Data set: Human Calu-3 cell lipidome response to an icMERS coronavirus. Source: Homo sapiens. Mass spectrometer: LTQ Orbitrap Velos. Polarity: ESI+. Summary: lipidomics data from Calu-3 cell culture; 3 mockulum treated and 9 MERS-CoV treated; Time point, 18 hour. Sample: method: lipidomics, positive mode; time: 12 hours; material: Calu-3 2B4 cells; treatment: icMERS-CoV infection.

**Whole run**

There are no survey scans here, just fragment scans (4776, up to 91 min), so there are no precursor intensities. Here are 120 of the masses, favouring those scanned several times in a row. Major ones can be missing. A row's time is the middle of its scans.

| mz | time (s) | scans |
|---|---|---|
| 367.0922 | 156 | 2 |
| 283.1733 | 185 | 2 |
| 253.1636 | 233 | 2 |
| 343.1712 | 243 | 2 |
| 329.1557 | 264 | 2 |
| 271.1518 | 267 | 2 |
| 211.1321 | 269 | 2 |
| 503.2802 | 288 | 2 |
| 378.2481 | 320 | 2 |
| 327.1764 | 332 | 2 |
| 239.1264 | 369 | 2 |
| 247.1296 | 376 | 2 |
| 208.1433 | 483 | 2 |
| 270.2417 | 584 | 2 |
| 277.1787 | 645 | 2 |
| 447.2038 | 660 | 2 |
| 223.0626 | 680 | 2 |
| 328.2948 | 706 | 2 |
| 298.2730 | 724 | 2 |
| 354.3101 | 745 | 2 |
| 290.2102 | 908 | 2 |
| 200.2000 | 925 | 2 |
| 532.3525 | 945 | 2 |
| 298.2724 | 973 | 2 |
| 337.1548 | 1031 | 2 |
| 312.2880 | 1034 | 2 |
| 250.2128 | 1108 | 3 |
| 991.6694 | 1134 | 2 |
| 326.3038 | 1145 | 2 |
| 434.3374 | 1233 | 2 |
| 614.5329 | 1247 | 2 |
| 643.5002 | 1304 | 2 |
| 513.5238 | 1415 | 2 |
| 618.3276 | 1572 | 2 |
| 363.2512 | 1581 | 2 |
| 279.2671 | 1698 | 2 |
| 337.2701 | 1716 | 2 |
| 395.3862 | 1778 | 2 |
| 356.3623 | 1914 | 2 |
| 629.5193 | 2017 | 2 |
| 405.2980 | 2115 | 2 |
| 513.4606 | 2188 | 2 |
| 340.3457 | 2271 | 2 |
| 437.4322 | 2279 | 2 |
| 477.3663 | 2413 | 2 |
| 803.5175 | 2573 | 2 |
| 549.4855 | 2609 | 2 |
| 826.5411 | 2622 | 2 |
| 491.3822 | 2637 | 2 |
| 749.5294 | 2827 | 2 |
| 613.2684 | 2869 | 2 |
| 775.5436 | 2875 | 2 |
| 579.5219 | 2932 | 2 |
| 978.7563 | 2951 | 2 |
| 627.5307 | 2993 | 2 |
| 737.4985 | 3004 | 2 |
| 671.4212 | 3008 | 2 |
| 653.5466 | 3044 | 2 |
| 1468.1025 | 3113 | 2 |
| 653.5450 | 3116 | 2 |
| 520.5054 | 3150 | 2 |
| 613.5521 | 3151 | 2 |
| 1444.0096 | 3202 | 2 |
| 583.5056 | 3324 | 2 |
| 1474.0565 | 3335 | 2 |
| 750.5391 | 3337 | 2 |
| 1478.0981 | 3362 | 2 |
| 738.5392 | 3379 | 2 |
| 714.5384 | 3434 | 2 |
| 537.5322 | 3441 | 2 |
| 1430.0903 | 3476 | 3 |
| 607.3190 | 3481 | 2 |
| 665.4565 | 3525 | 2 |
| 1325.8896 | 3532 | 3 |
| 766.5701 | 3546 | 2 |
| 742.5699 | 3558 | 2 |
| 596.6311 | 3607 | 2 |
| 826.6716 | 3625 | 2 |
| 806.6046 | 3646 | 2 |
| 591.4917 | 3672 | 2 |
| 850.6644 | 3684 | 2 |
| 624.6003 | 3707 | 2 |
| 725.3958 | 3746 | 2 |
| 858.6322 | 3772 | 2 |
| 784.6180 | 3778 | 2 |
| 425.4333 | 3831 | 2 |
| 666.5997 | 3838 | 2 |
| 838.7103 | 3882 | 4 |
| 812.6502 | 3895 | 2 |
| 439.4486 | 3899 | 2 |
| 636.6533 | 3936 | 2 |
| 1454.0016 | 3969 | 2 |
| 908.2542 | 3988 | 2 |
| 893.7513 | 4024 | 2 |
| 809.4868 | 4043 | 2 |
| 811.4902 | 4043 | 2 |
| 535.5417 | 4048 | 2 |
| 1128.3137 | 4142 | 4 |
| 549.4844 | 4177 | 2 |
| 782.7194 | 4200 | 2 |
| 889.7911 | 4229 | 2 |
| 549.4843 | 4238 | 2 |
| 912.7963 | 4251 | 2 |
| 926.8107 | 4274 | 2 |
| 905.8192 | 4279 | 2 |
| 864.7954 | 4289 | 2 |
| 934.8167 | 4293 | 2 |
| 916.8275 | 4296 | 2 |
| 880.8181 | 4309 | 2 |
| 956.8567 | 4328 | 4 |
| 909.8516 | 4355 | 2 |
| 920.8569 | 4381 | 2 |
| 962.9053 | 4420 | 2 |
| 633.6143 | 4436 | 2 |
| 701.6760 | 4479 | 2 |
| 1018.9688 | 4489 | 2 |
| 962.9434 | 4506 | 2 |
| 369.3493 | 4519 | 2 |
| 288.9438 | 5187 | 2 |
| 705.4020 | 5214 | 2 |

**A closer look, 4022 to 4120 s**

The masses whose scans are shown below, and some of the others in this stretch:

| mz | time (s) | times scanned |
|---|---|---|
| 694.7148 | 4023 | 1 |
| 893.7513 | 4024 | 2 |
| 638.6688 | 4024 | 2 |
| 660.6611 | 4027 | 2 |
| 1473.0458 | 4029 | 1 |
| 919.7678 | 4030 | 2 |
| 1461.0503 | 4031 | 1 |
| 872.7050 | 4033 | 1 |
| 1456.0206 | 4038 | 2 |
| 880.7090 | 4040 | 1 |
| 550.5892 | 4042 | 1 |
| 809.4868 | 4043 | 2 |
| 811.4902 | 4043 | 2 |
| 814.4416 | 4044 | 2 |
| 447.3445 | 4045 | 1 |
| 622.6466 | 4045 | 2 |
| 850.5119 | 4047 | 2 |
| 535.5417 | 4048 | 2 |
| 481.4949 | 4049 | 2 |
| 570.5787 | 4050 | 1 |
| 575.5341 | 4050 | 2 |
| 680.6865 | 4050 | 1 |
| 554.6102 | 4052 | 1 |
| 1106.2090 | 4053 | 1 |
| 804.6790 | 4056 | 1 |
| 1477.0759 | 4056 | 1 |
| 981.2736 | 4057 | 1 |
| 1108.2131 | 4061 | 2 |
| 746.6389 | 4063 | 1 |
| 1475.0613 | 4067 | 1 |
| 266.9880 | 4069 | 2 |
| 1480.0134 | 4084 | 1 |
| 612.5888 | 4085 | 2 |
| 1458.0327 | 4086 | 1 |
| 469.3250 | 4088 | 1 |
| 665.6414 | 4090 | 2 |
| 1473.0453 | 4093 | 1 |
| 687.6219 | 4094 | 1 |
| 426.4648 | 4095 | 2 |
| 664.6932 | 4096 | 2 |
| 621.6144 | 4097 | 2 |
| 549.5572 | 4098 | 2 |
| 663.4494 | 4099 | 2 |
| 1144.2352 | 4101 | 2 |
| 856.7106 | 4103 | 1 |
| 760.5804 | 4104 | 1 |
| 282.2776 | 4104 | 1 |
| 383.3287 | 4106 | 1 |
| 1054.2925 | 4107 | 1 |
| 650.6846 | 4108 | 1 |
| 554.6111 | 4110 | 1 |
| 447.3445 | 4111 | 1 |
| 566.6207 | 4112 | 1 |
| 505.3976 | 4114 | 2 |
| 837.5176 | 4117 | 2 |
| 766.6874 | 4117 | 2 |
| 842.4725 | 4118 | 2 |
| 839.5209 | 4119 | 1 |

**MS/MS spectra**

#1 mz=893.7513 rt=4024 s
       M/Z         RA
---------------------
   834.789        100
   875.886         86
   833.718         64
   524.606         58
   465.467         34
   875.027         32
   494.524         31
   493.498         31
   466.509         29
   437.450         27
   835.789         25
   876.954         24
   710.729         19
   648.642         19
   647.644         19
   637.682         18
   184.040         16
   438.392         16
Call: Best ion formula, uncertain: C53H101N2O8+. This ion alone may not settle the call.

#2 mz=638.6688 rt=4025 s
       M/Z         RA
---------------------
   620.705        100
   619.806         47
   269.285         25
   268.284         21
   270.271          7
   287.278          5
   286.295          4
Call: Reads as inorganic or metal-containing ion. Estimated probability 0.80.

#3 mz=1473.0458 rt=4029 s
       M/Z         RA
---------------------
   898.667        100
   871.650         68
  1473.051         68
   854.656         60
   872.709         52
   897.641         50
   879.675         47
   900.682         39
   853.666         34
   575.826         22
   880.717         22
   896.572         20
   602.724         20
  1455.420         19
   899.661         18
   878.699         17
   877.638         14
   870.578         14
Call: Best ion formula, uncertain: C81H152NO17P2+. This scan alone may not settle the call. Much of the strong signal is not assigned to this ion.

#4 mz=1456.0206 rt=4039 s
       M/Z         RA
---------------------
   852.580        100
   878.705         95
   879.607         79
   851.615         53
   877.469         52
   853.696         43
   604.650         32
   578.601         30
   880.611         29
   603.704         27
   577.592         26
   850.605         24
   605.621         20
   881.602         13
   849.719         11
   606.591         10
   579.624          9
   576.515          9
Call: Best ion formula, uncertain: C81H149O17P2+. This ion alone may not settle the call. Much of the strong signal is not assigned to this ion.

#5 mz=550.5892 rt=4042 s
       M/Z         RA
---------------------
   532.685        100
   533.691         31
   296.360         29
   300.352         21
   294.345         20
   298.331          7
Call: Reads as inorganic or metal-containing ion. Estimated probability 0.80.

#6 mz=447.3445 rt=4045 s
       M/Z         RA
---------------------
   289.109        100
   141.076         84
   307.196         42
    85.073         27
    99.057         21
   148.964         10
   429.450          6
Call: Best ion formula, uncertain: C28H47O4+. This scan alone may not settle the call. Much of the strong signal is not assigned to this ion.

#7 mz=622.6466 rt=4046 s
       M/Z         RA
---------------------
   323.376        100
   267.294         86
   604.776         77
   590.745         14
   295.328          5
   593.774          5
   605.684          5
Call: Best ion formula, uncertain: C41H84NO2+. This scan alone may not settle the call. Much of the strong signal is not assigned to this ion.

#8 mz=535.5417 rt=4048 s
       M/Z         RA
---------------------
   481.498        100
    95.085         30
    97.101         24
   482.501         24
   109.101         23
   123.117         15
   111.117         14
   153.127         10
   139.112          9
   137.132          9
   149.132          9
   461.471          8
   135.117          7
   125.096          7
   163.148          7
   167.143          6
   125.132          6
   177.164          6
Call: Reads as inorganic or metal-containing ion. This scan alone may not settle the call. Estimated probability 0.77.

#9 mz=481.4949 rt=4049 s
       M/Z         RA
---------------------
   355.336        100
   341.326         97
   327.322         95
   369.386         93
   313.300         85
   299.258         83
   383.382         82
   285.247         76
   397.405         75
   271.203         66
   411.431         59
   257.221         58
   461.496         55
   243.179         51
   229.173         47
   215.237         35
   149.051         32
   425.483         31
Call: Best ion formula, uncertain: C32H65O2+. This scan alone may not settle the call. Much of the strong signal is not assigned to this ion.

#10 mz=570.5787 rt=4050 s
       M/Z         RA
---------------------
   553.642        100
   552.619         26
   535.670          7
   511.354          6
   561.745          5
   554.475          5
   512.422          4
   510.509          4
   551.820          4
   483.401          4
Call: Best ion formula, uncertain: C36H76NO3+. This scan alone may not settle the call.

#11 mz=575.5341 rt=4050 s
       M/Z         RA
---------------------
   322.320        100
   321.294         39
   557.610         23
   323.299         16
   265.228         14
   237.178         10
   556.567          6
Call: Best ion formula, uncertain: C36H72NaO3+. This ion alone may not settle the call.

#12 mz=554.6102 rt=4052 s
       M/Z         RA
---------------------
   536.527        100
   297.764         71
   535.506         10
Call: Reads as inorganic or metal-containing ion. Estimated probability 0.65.

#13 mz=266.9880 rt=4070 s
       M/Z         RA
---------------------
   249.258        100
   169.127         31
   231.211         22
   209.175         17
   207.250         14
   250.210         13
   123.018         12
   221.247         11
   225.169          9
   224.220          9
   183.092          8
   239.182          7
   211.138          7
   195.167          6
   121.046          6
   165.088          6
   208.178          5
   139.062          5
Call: Reads as inorganic or metal-containing ion. This scan alone may not settle the call. Estimated probability 0.78.

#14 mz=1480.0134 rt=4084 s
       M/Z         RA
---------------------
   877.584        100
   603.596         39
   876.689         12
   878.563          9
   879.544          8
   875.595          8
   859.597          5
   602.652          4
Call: Best ion formula, uncertain: C81H150NaO17P2+. This scan alone may not settle the call. Much of the strong signal is not assigned to this ion.

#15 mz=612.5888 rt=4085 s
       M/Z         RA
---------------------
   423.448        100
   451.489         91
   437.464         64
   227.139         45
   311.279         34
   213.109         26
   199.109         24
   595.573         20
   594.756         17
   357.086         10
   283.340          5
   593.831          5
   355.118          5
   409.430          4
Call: Best ion formula, uncertain: C38H78NO4+.

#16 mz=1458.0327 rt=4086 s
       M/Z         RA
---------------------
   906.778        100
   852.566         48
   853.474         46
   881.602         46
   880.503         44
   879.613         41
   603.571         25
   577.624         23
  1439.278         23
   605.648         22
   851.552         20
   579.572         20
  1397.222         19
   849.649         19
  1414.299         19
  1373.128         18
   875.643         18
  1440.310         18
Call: Best ion formula, uncertain: C81H151O17P2+. This ion alone may not settle the call. Much of the strong signal is not assigned to this ion.

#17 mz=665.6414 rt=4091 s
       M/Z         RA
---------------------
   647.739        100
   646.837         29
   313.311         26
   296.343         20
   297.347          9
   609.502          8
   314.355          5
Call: Best ion formula, uncertain: C43H85O4+. This scan alone may not settle the call. Much of the strong signal is not assigned to this ion.

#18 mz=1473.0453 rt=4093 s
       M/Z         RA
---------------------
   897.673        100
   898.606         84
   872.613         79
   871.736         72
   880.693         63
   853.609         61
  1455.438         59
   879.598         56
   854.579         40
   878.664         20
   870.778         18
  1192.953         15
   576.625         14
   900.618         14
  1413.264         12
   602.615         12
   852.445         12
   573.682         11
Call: Best ion formula, uncertain: C81H152NO17P2+. Much of the strong signal is not assigned to this ion.

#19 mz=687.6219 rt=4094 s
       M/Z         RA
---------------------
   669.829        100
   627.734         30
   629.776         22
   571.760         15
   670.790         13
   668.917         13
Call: Reads as inorganic or metal-containing ion. Estimated probability 0.65.

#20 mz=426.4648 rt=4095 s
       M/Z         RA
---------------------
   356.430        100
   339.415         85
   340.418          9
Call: Ion formula C28H60NO+; adduct and structure open. This scan alone may not settle the call. Much of the strong signal is not assigned to this ion.

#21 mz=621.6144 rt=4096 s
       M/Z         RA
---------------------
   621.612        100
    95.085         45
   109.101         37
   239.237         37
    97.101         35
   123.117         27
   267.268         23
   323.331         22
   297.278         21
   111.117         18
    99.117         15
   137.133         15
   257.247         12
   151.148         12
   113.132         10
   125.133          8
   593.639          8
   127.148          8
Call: Tentative formulas, best first: C41H81O3+ 0.82. The first would be C41H80O3 as [M+H]+. If C41H81O3+: assigned ions: 323.331 C22H43O+, 297.278 C19H37O2+, 267.268 C18H35O+, 257.247 C16H33O2+, 239.237 C16H31O+, 151.148 C11H19+, 137.133 C10H17+, 127.148 C9H19+, 125.133 C9H17+, 123.117 C9H15+, 113.132 C8H17+, 111.117 C8H15+, 109.101 C8H13+, 99.117 C7H15+, 97.101 C7H13+, 95.085 C7H11+.

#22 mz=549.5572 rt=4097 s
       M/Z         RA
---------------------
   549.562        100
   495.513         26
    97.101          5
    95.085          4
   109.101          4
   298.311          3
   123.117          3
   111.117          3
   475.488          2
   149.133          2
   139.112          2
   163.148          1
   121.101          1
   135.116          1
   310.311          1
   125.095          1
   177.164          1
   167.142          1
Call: Best ion formula, uncertain: C37H73O2+. Estimated probability 0.78.
Peaks:
  95.085 C7H11+
  97.101 C7H13+
  109.101 C8H13+
  111.117 C8H15+
  121.101 C9H13+
  123.117 C9H15+
  125.095 C8H13O+
  135.116 C10H15+
  139.112 C9H15O+
  149.133 C11H17+
  163.148 C12H19+
  167.142 C11H19O+
  177.164 C13H21+
  475.488 C33H63O+ loss of C4H10O
  495.513 C33H67O2+ loss of C4H6
  549.562 C37H73O2+ precursor

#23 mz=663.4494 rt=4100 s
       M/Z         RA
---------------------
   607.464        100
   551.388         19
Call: [M+H]+ of C42H63O4P, probably Tris(2,4-di-tert-butylphenyl)phosphate, CC(C)(C)c1ccc(OP(=O)(Oc2ccc(C(C)(C)C)cc2C(C)(C)C)Oc2ccc(C(C)(C)C)cc2C(C)(C)C)c(C(C)(C)C)c1. This scan alone may not settle the call. Estimated probability 0.74.
Candidates for C42H63O4P [M+H]+, with the chance of each:
  Tris(2,4-di-tert-butylphenyl)phosphate, CC(C)(C)c1ccc(OP(=O)(Oc2ccc(C(C)(C)C)cc2C(C)(C)C)Oc2ccc(C(C)(C)C)cc2C(C)(C)C)c(C(C)(C)C)c1 74%
  tris(3,5-ditert-butylphenyl) phosphate, CC(C)(C)c1cc(OP(=O)(Oc2cc(C(C)(C)C)cc(C(C)(C)C)c2)Oc2cc(C(C)(C)C)cc(C(C)(C)C)c2)cc(C(C)(C)C)c1 4%
  none of these 22%

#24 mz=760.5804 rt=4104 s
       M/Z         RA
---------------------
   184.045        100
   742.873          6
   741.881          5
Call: Likely formula C42H79O8P ([M+NH4]+, ion C42H83NO8P+).

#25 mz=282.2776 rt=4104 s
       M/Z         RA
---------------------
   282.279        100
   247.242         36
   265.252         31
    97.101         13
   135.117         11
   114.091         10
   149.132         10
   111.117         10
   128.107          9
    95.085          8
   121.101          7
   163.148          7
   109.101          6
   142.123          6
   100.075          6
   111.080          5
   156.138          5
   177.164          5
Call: A weak lead: FA 18:1 amide, C18H35NO, [M+H]+. Estimated probability 0.61.
Peaks:
  95.085 C7H11+ loss of C11H25NO
  97.101 C7H13+ loss of C11H23NO
  100.075 C5H10NO+ loss of C13H26
  109.101 C8H13+ loss of C10H23NO
  111.080 C7H11O+ loss of C11H25N
  111.117 C8H15+ loss of C10H21NO
  114.091 C6H12NO+ loss of C12H24
  121.101 C9H13+
  128.107 C7H14NO+ loss of C11H22
  135.117 C10H15+
  142.123 C8H16NO+ loss of C10H20
  149.132 C11H17+
  156.138 C9H18NO+ loss of C9H18
  247.242 C18H31+ loss of H2O + NH3
  265.252 C18H33O+ loss of NH3
  282.279 C18H36NO+ precursor

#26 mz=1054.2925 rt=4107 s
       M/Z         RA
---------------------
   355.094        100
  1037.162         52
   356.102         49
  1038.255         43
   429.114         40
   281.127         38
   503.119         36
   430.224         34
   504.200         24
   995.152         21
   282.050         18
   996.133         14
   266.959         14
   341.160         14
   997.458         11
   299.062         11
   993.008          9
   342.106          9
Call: Reads as siloxane background ion. This scan alone may not settle the call. Estimated probability 0.93.

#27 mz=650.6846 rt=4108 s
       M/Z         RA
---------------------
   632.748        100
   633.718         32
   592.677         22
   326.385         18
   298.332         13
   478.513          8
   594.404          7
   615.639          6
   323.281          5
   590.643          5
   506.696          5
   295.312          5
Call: Reads as inorganic or metal-containing ion. Estimated probability 0.65.

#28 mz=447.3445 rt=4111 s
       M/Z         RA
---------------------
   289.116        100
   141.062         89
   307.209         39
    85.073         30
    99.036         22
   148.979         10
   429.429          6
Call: Best ion formula, uncertain: C28H47O4+. This scan alone may not settle the call. Much of the strong signal is not assigned to this ion.

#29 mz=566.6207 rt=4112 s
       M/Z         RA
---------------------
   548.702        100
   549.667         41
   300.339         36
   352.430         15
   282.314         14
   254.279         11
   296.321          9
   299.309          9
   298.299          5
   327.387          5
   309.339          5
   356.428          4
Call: Ion formula C38H80NO+; adduct and structure open. This scan alone may not settle the call.

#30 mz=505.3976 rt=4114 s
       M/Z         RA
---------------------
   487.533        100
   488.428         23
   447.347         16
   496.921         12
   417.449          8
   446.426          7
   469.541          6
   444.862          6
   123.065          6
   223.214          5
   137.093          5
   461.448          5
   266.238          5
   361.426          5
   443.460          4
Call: Best ion formula, uncertain: C30H53N2O4+. This scan alone may not settle the call.

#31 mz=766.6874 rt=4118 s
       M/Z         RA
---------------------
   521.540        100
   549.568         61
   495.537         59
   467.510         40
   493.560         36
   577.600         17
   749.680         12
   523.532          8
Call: Ion formula C47H92NO6+; adduct and structure open. This scan alone may not settle the call.

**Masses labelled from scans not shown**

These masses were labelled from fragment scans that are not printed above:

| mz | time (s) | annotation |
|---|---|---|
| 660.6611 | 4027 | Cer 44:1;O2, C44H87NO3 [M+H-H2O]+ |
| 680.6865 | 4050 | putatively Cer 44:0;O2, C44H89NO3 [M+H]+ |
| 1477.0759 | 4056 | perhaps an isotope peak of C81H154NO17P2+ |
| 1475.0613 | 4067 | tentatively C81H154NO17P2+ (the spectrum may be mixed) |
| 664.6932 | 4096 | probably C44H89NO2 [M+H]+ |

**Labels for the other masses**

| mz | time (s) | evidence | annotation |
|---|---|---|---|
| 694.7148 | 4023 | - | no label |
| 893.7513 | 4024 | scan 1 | tentatively C53H101N2O8+ |
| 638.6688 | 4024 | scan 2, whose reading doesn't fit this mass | no label |
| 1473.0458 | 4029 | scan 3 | tentatively C81H152NO17P2+ (the spectrum may be mixed) |
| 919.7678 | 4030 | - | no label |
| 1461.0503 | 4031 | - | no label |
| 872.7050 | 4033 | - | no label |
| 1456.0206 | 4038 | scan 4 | tentatively C81H149O17P2+ (the spectrum may be mixed) |
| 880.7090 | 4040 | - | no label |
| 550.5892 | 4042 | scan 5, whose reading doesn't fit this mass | no label |
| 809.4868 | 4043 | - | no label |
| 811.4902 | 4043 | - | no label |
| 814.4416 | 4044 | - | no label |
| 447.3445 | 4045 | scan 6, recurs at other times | tentatively C28H47O4+ (the spectrum may be mixed) (perhaps background, or a peak's tail) |
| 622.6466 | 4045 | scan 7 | tentatively C41H84NO2+ (the spectrum may be mixed) |
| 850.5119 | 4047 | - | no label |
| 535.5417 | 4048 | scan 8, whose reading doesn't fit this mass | no label |
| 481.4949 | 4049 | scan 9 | tentatively C32H65O2+ (the spectrum may be mixed) |
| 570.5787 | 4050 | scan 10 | tentatively C36H76NO3+ |
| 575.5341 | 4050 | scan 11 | tentatively C36H72NaO3+ |
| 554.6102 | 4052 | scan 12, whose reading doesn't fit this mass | no label |
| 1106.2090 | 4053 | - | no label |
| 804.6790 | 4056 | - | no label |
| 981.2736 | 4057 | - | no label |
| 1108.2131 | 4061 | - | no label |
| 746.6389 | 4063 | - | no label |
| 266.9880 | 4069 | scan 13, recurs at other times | probably an inorganic or metal-containing ion (perhaps background, or a peak's tail) |
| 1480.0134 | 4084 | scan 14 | tentatively C81H150NaO17P2+ (the spectrum may be mixed) |
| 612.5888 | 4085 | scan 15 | tentatively C38H78NO4+ |
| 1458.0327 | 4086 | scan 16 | tentatively C81H151O17P2+ (the spectrum may be mixed) |
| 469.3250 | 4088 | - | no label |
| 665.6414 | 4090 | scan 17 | tentatively C43H85O4+ (the spectrum may be mixed) |
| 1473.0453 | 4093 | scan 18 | tentatively C81H152NO17P2+ (the spectrum may be mixed) |
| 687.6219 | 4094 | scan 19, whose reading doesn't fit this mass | no label |
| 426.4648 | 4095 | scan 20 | probably C28H60NO+ (the spectrum may be mixed) |
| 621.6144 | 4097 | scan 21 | no label |
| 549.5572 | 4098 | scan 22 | tentatively C37H73O2+ |
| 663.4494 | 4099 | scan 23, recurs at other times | likely Tris(2,4-di-tert-butylphenyl)phosphate, C42H63O4P [M+H]+, usually a lab contaminant (perhaps background, or a peak's tail) |
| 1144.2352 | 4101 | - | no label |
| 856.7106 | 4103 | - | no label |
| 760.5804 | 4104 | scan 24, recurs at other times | probably C42H79O8P [M+NH4]+ (perhaps background, or a peak's tail) |
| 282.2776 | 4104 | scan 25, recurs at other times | tentatively FA 18:1 amide, C18H35NO [M+H]+, usually a lab contaminant (perhaps background, or a peak's tail) |
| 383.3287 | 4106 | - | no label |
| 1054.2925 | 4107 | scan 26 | probably a siloxane background ion |
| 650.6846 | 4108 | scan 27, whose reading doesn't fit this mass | no label |
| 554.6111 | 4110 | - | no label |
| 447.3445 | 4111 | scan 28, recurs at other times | tentatively C28H47O4+ (the spectrum may be mixed) (perhaps background, or a peak's tail) |
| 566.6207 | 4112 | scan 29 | probably C38H80NO+ |
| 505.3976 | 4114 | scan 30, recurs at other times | tentatively C30H53N2O4+ (perhaps background, or a peak's tail) |
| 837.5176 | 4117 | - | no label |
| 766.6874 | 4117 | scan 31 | probably C47H92NO6+ |
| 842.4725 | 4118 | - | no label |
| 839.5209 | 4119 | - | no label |